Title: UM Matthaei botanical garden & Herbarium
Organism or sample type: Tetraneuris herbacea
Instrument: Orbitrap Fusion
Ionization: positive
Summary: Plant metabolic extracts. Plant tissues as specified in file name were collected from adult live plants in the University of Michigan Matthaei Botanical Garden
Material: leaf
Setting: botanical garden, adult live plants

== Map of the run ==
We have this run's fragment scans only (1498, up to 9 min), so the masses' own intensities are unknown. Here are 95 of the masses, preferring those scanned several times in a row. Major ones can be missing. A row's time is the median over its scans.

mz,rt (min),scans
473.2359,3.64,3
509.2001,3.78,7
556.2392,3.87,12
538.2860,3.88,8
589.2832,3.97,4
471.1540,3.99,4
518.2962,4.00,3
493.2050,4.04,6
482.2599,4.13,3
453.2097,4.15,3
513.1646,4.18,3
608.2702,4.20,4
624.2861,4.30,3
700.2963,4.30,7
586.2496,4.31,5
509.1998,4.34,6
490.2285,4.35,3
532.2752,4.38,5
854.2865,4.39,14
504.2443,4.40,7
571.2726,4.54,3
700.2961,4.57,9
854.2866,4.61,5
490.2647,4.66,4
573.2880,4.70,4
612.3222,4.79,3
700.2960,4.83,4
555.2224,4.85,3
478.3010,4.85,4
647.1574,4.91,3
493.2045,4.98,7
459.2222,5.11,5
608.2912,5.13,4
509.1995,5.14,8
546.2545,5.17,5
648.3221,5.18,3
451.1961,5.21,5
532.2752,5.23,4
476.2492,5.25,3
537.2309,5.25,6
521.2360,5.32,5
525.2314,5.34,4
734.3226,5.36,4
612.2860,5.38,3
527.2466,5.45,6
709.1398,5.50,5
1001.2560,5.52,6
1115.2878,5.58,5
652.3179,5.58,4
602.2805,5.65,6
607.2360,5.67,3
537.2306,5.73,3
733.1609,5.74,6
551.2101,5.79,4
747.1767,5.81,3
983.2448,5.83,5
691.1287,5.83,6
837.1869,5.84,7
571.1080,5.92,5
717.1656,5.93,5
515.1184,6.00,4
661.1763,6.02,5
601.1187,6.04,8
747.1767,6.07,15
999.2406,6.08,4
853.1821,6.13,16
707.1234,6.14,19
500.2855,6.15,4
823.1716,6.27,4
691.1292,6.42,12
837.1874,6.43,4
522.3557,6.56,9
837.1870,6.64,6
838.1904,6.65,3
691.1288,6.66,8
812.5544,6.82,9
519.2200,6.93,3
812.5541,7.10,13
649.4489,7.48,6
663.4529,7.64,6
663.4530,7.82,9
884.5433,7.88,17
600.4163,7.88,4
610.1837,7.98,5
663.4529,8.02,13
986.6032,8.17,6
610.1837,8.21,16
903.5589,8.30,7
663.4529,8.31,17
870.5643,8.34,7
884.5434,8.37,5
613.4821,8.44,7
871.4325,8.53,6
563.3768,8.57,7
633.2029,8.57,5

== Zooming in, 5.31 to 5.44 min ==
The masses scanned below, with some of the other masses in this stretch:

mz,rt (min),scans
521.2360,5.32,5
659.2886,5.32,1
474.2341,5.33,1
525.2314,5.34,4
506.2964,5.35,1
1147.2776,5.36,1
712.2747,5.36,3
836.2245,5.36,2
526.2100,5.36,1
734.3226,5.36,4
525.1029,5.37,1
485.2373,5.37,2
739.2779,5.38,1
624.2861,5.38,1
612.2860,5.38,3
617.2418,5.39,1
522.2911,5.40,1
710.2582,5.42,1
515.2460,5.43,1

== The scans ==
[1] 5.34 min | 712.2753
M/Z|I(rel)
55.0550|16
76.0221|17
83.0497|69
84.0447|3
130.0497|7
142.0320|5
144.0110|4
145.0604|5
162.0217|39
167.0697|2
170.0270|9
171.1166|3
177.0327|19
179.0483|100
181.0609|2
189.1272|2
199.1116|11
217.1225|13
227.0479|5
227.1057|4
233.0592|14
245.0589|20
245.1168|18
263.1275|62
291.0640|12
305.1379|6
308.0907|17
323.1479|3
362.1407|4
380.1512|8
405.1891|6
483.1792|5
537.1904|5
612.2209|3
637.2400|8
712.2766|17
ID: Ion C32H46N3O13S+, likely [M+H]+ of C32H45N3O13S; structure open. Estimated probability 0.92. Class: Carboxylic acids and derivatives.
Fragment ions: 712.2766 C32H46N3O13S+ (precursor); 637.2400 C30H41N2O11S+; 537.1904 C25H33N2O9S+; 305.1379 C17H21O5+; 263.1275 C15H19O4+; 245.1168 C15H17O3+; 217.1225 C14H17O2+; 199.1116 C14H15O+; 170.0270 C7H8NO2S+; 162.0217 C5H8NO3S+; 145.0604 C5H9N2O3+; 142.0320 C6H8NOS+; 130.0497 C5H8NO3+; 83.0497 C5H7O+; 76.0221 C2H6NS+; 55.0550 C4H7+

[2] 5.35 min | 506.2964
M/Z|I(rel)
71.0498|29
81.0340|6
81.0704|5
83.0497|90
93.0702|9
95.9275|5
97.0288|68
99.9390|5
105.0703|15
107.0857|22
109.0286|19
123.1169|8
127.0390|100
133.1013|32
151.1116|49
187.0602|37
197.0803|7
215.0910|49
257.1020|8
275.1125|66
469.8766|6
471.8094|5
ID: Ion formula probably C24H44NO10+. Estimated probability 0.64.
Fragment ions: 275.1125 C12H19O7+; 257.1020 C12H17O6+; 215.0910 C10H15O5+; 197.0803 C10H13O4+; 187.0602 C8H11O5+; 151.1116 C10H15O+; 133.1013 C10H13+; 127.0390 C6H7O3+; 123.1169 C9H15+; 109.0286 C6H5O2+; 107.0857 C8H11+; 105.0703 C8H9+; 97.0288 C5H5O2+; 93.0702 C7H9+; 83.0497 C5H7O+; 81.0704 C6H9+; 81.0340 C5H5O+; 71.0498 C4H7O+

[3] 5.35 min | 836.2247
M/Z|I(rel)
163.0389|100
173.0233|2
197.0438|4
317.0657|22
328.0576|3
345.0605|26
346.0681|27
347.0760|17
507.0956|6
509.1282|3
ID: Ion C37H42NO21+, likely [M+NH4]+ of C37H38O21; structure open. Estimated probability 0.85.
Fragment ions: 347.0760 C17H15O8+; 346.0681 C17H14O8+•; 345.0605 C17H13O8+; 317.0657 C16H13O7+; 197.0438 C9H9O5+; 163.0389 C9H7O3+

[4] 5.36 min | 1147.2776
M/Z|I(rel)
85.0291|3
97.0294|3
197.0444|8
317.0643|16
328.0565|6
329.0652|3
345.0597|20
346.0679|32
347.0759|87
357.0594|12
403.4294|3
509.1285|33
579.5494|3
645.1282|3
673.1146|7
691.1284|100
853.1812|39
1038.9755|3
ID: Ion C60H52NaO22+, likely [2M+Na]+ of C30H26O11; structure open. This ion alone may not settle the call. Estimated probability 0.81.
Fragment ions: 197.0444 C9H9O5+

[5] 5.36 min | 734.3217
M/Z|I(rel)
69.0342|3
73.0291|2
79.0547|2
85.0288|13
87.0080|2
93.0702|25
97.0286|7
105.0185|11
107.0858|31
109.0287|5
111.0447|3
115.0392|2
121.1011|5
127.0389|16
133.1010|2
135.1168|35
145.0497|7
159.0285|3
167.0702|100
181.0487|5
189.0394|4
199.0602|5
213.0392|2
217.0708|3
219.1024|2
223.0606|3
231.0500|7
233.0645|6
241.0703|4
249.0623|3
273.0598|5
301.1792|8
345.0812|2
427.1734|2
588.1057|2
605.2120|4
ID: Ion C33H52NO17+, likely [M+NH4]+ of C33H48O17; structure open. Estimated probability 0.97.
Fragment ions: 301.1792 C19H25O3+; 273.0598 C11H13O8+; 241.0703 C11H13O6+; 231.0500 C9H11O7+; 199.0602 C9H11O5+; 181.0487 C9H9O4+; 167.0702 C9H11O3+; 145.0497 C6H9O4+; 135.1168 C10H15+; 127.0389 C6H7O3+; 121.1011 C9H13+; 109.0287 C6H5O2+; 107.0858 C8H11+; 105.0185 C3H5O4+; 97.0286 C5H5O2+; 93.0702 C7H9+; 85.0288 C4H5O2+

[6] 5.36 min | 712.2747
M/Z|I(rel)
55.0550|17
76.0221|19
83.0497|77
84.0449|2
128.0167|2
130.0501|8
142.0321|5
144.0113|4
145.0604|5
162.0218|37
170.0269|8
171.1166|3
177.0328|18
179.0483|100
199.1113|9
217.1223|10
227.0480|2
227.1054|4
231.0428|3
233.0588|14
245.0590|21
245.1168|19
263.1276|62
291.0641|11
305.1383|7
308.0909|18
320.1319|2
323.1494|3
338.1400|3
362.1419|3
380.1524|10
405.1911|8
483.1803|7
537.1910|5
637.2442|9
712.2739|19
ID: Ion C32H46N3O13S+, likely [M+H]+ of C32H45N3O13S; structure open. Estimated probability 0.92. Class: Carboxylic acids and derivatives.
Fragment ions: 712.2739 C32H46N3O13S+ (precursor); 637.2442 C30H41N2O11S+; 537.1910 C25H33N2O9S+; 305.1383 C17H21O5+; 263.1276 C15H19O4+; 245.1168 C15H17O3+; 217.1223 C14H17O2+; 199.1113 C14H15O+; 170.0269 C7H8NO2S+; 162.0218 C5H8NO3S+; 145.0604 C5H9N2O3+; 144.0113 C5H6NO2S+; 142.0321 C6H8NOS+; 130.0501 C5H8NO3+; 83.0497 C5H7O+; 76.0221 C2H6NS+; 55.0550 C4H7+

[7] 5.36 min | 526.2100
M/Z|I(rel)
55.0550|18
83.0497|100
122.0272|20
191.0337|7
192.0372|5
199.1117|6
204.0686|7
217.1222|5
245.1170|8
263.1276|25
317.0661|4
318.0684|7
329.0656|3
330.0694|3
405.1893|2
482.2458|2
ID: Ion formula probably C25H36NO9S+. Estimated probability 0.60.
Fragment ions: 317.0661 C16H13O7+; 263.1276 C15H19O4+; 245.1170 C15H17O3+; 217.1222 C14H17O2+; 204.0686 C8H14NO3S+; 199.1117 C14H15O+; 191.0337 C10H7O4+; 122.0272 C3H8NO2S+; 83.0497 C5H7O+; 55.0550 C4H7+

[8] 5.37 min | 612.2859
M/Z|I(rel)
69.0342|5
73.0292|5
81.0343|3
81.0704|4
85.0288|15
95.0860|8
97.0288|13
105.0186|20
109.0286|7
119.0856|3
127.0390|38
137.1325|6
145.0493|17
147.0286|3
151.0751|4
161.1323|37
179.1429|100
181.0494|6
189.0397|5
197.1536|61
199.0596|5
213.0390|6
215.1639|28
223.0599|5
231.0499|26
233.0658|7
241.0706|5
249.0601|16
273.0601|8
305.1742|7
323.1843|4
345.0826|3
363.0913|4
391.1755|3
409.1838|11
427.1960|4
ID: Ion C26H46NO15+, likely [M+NH4]+ of C26H42O15; structure open. Estimated probability 0.99.
Fragment ions: 305.1742 C18H25O4+; 273.0601 C11H13O8+; 249.0601 C9H13O8+; 241.0706 C11H13O6+; 233.0658 C9H13O7+; 231.0499 C9H11O7+; 223.0599 C11H11O5+; 215.1639 C12H23O3+; 213.0390 C9H9O6+; 199.0596 C9H11O5+; 197.1536 C12H21O2+; 189.0397 C7H9O6+; 181.0494 C9H9O4+; 179.1429 C12H19O+; 161.1323 C12H17+; 145.0493 C6H9O4+; 137.1325 C10H17+; 127.0390 C6H7O3+; 109.0286 C6H5O2+; 105.0186 C3H5O4+; 97.0288 C5H5O2+; 95.0860 C7H11+; 85.0288 C4H5O2+; 73.0292 C3H5O2+; 69.0342 C4H5O+

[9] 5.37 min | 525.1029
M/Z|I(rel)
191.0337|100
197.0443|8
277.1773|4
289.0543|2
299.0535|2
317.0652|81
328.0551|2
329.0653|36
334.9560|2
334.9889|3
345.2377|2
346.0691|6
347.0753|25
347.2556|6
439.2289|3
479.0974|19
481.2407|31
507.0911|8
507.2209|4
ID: Ion formula probably C26H21O12+. Estimated probability 0.60.
Fragment ions: 507.0911 C26H19O11+; 479.0974 C25H19O10+; 347.0753 C17H15O8+; 329.0653 C17H13O7+; 317.0652 C16H13O7+; 197.0443 C9H9O5+; 191.0337 C10H7O4+

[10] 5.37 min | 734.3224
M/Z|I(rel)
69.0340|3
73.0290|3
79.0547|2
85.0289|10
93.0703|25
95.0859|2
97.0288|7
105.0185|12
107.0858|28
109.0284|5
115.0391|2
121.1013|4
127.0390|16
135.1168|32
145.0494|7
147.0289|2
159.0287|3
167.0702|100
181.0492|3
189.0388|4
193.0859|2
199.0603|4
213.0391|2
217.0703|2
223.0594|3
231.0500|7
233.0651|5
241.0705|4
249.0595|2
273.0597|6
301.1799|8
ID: Ion C33H52NO17+, likely [M+NH4]+ of C33H48O17; structure open. Estimated probability 0.97.
Fragment ions: 301.1799 C19H25O3+; 273.0597 C11H13O8+; 241.0705 C11H13O6+; 233.0651 C9H13O7+; 231.0500 C9H11O7+; 189.0388 C7H9O6+; 167.0702 C9H11O3+; 145.0494 C6H9O4+; 135.1168 C10H15+; 127.0390 C6H7O3+; 121.1013 C9H13+; 109.0284 C6H5O2+; 107.0858 C8H11+; 105.0185 C3H5O4+; 97.0288 C5H5O2+; 93.0703 C7H9+; 85.0289 C4H5O2+

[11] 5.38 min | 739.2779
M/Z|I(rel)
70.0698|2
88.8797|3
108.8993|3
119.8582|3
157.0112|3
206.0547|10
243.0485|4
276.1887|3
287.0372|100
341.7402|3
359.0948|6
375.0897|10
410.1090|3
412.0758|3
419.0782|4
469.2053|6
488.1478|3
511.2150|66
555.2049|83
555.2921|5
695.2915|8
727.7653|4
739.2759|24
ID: Comes out with scan 5, and together they fit one molecule, C33H48O17, as [M+NH4]+ there and [M+Na]+ here. The ion is then C33H48NaO17+.
Fragment ions: 739.2759 C33H48NaO17+ (precursor); 695.2915 C32H48NaO15+; 555.2921 C30H44NaO8+; 511.2150 C23H36NaO11+; 375.0897 C13H20NaO11+; 359.0948 C13H20NaO10+; 287.0372 C9H12NaO9+; 243.0485 C8H12NaO7+

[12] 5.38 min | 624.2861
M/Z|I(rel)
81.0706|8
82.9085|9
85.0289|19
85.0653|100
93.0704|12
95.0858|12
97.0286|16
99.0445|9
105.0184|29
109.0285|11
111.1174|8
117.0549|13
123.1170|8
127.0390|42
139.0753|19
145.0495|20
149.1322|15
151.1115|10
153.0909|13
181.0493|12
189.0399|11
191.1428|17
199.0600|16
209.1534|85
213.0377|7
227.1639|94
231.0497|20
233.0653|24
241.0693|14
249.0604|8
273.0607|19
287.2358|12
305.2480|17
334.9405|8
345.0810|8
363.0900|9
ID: Ion C27H46NO15+, likely [M+NH4]+ of C27H42O15; structure open. Estimated probability 0.75.
Candidates for C27H42O15 [M+NH4]+, with the chance of each: CC(CCC1C(CO)=CC(=O)CC1(C)C)OC1OC(COC(=O)CC(=O)O)C(O)C(O)C1OC1OCC(O)(CO)C1O (0.14); not listed (0.86)
Fragment ions: 345.0810 C14H17O10+; 305.2480 C20H33O2+; 287.2358 C20H31O+; 273.0607 C11H13O8+; 249.0604 C9H13O8+; 233.0653 C9H13O7+; 231.0497 C9H11O7+; 227.1639 C13H23O3+; 209.1534 C13H21O2+; 199.0600 C9H11O5+; 191.1428 C13H19O+; 189.0399 C7H9O6+; 181.0493 C9H9O4+; 153.0909 C9H13O2+; 151.1115 C10H15O+; 149.1322 C11H17+; 145.0495 C6H9O4+; 139.0753 C8H11O2+; 127.0390 C6H7O3+; 123.1170 C9H15+; 117.0549 C5H9O3+; 111.1174 C8H15+; 109.0285 C6H5O2+; 105.0184 C3H5O4+; 99.0445 C5H7O2+; 97.0286 C5H5O2+; 95.0858 C7H11+; 93.0704 C7H9+; 85.0653 C5H9O+; 85.0289 C4H5O2+; 81.0706 C6H9+

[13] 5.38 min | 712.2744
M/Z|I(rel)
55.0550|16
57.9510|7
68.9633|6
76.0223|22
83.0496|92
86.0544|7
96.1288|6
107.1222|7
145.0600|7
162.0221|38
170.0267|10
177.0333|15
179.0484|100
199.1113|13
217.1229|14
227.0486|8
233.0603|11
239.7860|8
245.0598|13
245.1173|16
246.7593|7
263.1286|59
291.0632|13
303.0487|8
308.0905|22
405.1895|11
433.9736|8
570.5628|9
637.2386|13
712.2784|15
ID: Ion C32H46N3O13S+, likely [M+H]+ of C32H45N3O13S; structure open. Estimated probability 0.90. Class: Carboxylic acids and derivatives.
Fragment ions: 712.2784 C32H46N3O13S+ (precursor); 263.1286 C15H19O4+; 245.1173 C15H17O3+; 217.1229 C14H17O2+; 199.1113 C14H15O+; 170.0267 C7H8NO2S+; 162.0221 C5H8NO3S+; 145.0600 C5H9N2O3+; 83.0496 C5H7O+; 76.0223 C2H6NS+; 55.0550 C4H7+

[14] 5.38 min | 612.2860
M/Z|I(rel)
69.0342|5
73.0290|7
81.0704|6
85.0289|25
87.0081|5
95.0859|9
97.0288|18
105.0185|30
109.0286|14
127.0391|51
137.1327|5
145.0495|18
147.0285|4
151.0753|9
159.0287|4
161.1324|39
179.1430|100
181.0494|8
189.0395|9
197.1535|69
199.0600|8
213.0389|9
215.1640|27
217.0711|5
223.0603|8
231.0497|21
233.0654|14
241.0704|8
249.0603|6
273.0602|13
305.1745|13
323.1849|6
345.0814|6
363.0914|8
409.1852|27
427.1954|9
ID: Ion C26H46NO15+, likely [M+NH4]+ of C26H42O15; structure open. Estimated probability 0.99.
Fragment ions: 363.0914 C14H19O11+; 323.1849 C18H27O5+; 305.1745 C18H25O4+; 273.0602 C11H13O8+; 249.0603 C9H13O8+; 241.0704 C11H13O6+; 233.0654 C9H13O7+; 231.0497 C9H11O7+; 223.0603 C11H11O5+; 217.0711 C9H13O6+; 215.1640 C12H23O3+; 213.0389 C9H9O6+; 199.0600 C9H11O5+; 197.1535 C12H21O2+; 189.0395 C7H9O6+; 181.0494 C9H9O4+; 179.1430 C12H19O+; 161.1324 C12H17+; 159.0287 C6H7O5+; 151.0753 C9H11O2+; 147.0285 C5H7O5+; 145.0495 C6H9O4+; 137.1327 C10H17+; 127.0391 C6H7O3+; 109.0286 C6H5O2+; 105.0185 C3H5O4+; 97.0288 C5H5O2+; 95.0859 C7H11+; 87.0081 C3H3O3+; 85.0289 C4H5O2+; 81.0704 C6H9+; 73.0290 C3H5O2+; 69.0342 C4H5O+

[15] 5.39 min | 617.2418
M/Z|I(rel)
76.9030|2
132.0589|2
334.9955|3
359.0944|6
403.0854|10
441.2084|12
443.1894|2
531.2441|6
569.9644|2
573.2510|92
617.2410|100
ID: Comes out with scan 8, and together they fit one molecule, C26H42O15, as [M+NH4]+ there and [M+Na]+ here. That would make the ion C26H42NaO15+.
Fragment ions: 617.2410 C26H42NaO15+ (precursor); 573.2510 C25H42NaO13+; 441.2084 C20H34NaO9+; 359.0944 C13H20NaO10+

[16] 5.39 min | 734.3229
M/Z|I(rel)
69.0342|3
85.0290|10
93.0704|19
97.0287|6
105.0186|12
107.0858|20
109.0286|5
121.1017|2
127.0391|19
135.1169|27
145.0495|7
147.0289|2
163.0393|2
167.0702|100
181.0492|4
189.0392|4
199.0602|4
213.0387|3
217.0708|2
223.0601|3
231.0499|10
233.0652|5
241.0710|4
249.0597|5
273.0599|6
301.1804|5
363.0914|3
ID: Ion C33H52NO17+, likely [M+NH4]+ of C33H48O17; structure open. Estimated probability 0.97.
Fragment ions: 301.1804 C19H25O3+; 273.0599 C11H13O8+; 249.0597 C9H13O8+; 233.0652 C9H13O7+; 231.0499 C9H11O7+; 189.0392 C7H9O6+; 167.0702 C9H11O3+; 145.0495 C6H9O4+; 135.1169 C10H15+; 127.0391 C6H7O3+; 109.0286 C6H5O2+; 107.0858 C8H11+; 105.0186 C3H5O4+; 97.0287 C5H5O2+; 93.0704 C7H9+; 85.0290 C4H5O2+

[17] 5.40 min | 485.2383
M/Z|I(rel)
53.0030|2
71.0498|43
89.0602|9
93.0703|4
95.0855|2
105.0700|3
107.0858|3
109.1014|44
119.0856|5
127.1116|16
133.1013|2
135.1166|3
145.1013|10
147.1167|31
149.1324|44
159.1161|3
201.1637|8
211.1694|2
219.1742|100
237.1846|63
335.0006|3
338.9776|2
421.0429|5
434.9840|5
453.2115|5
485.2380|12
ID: Ion formula probably C24H37O10+. Estimated probability 0.66.
Fragment ions: 485.2380 C24H37O10+ (precursor); 453.2115 C23H33O9+; 237.1846 C15H25O2+; 219.1742 C15H23O+; 201.1637 C15H21+; 149.1324 C11H17+; 147.1167 C11H15+; 145.1013 C11H13+; 127.1116 C8H15O+; 119.0856 C9H11+; 109.1014 C8H13+; 89.0602 C4H9O2+; 71.0498 C4H7O+

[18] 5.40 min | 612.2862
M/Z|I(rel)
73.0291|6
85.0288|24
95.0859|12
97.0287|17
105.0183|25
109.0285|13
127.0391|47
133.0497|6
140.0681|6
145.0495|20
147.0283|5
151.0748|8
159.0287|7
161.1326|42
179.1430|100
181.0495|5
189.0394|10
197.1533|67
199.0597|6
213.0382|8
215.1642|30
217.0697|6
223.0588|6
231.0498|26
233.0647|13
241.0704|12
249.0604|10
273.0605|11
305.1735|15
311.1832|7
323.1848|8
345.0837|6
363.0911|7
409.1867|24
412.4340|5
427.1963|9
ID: Ion C26H46NO15+, likely [M+NH4]+ of C26H42O15; structure open. Estimated probability 0.99.
Fragment ions: 363.0911 C14H19O11+; 323.1848 C18H27O5+; 305.1735 C18H25O4+; 273.0605 C11H13O8+; 249.0604 C9H13O8+; 241.0704 C11H13O6+; 233.0647 C9H13O7+; 231.0498 C9H11O7+; 215.1642 C12H23O3+; 199.0597 C9H11O5+; 197.1533 C12H21O2+; 189.0394 C7H9O6+; 181.0495 C9H9O4+; 179.1430 C12H19O+; 161.1326 C12H17+; 159.0287 C6H7O5+; 151.0748 C9H11O2+; 147.0283 C5H7O5+; 145.0495 C6H9O4+; 133.0497 C5H9O4+; 127.0391 C6H7O3+; 109.0285 C6H5O2+; 105.0183 C3H5O4+; 97.0287 C5H5O2+; 95.0859 C7H11+; 85.0288 C4H5O2+; 73.0291 C3H5O2+

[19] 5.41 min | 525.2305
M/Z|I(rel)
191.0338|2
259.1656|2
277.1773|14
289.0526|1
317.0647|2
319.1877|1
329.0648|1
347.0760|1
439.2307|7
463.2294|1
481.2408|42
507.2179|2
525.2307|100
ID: Ion C24H38NaO11+, likely [M+Na]+ of C24H38O11; structure open. Estimated probability 0.90.
Fragment ions: 525.2307 C24H38NaO11+ (precursor); 481.2408 C23H38NaO9+; 439.2307 C21H36NaO8+; 277.1773 C15H26NaO3+; 191.0338 C10H7O4+

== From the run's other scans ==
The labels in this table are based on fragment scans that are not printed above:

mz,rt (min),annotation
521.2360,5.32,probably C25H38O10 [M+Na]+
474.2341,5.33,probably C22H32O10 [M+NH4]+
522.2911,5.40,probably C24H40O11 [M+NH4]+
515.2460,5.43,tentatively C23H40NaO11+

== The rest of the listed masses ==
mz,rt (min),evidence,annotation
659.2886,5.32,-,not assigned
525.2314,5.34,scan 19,probably C24H38O11 [M+Na]+
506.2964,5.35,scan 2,tentatively C24H44NO10+
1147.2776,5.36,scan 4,probably C30H26O11 [2M+Na]+
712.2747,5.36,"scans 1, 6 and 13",probably C32H45N3O13S [M+H]+
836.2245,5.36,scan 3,probably C37H38O21 [M+NH4]+
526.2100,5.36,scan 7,tentatively C25H36NO9S+
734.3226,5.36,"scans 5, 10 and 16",probably C33H48O17 [M+NH4]+
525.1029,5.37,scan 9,tentatively C26H21O12+
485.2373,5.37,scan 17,tentatively C24H37O10+
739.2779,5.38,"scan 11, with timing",probably [M+Na]+ of the molecule that gives 734.3226 (C33H48O17)
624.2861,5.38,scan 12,probably C27H42O15 [M+NH4]+
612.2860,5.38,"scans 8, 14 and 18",probably C26H42O15 [M+NH4]+
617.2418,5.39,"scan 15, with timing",probably [M+Na]+ of the molecule that gives 612.2860 (C26H42O15)
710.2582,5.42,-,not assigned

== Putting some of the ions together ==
- At 5.36 min, 2 masses probably come from one molecule, C33H48O17: 734.3226 [M+NH4]+ and 739.2779 [M+Na]+.
- At 5.38 min, 2 masses probably come from one molecule, C26H42O15: 612.2860 [M+NH4]+ and 617.2418 [M+Na]+.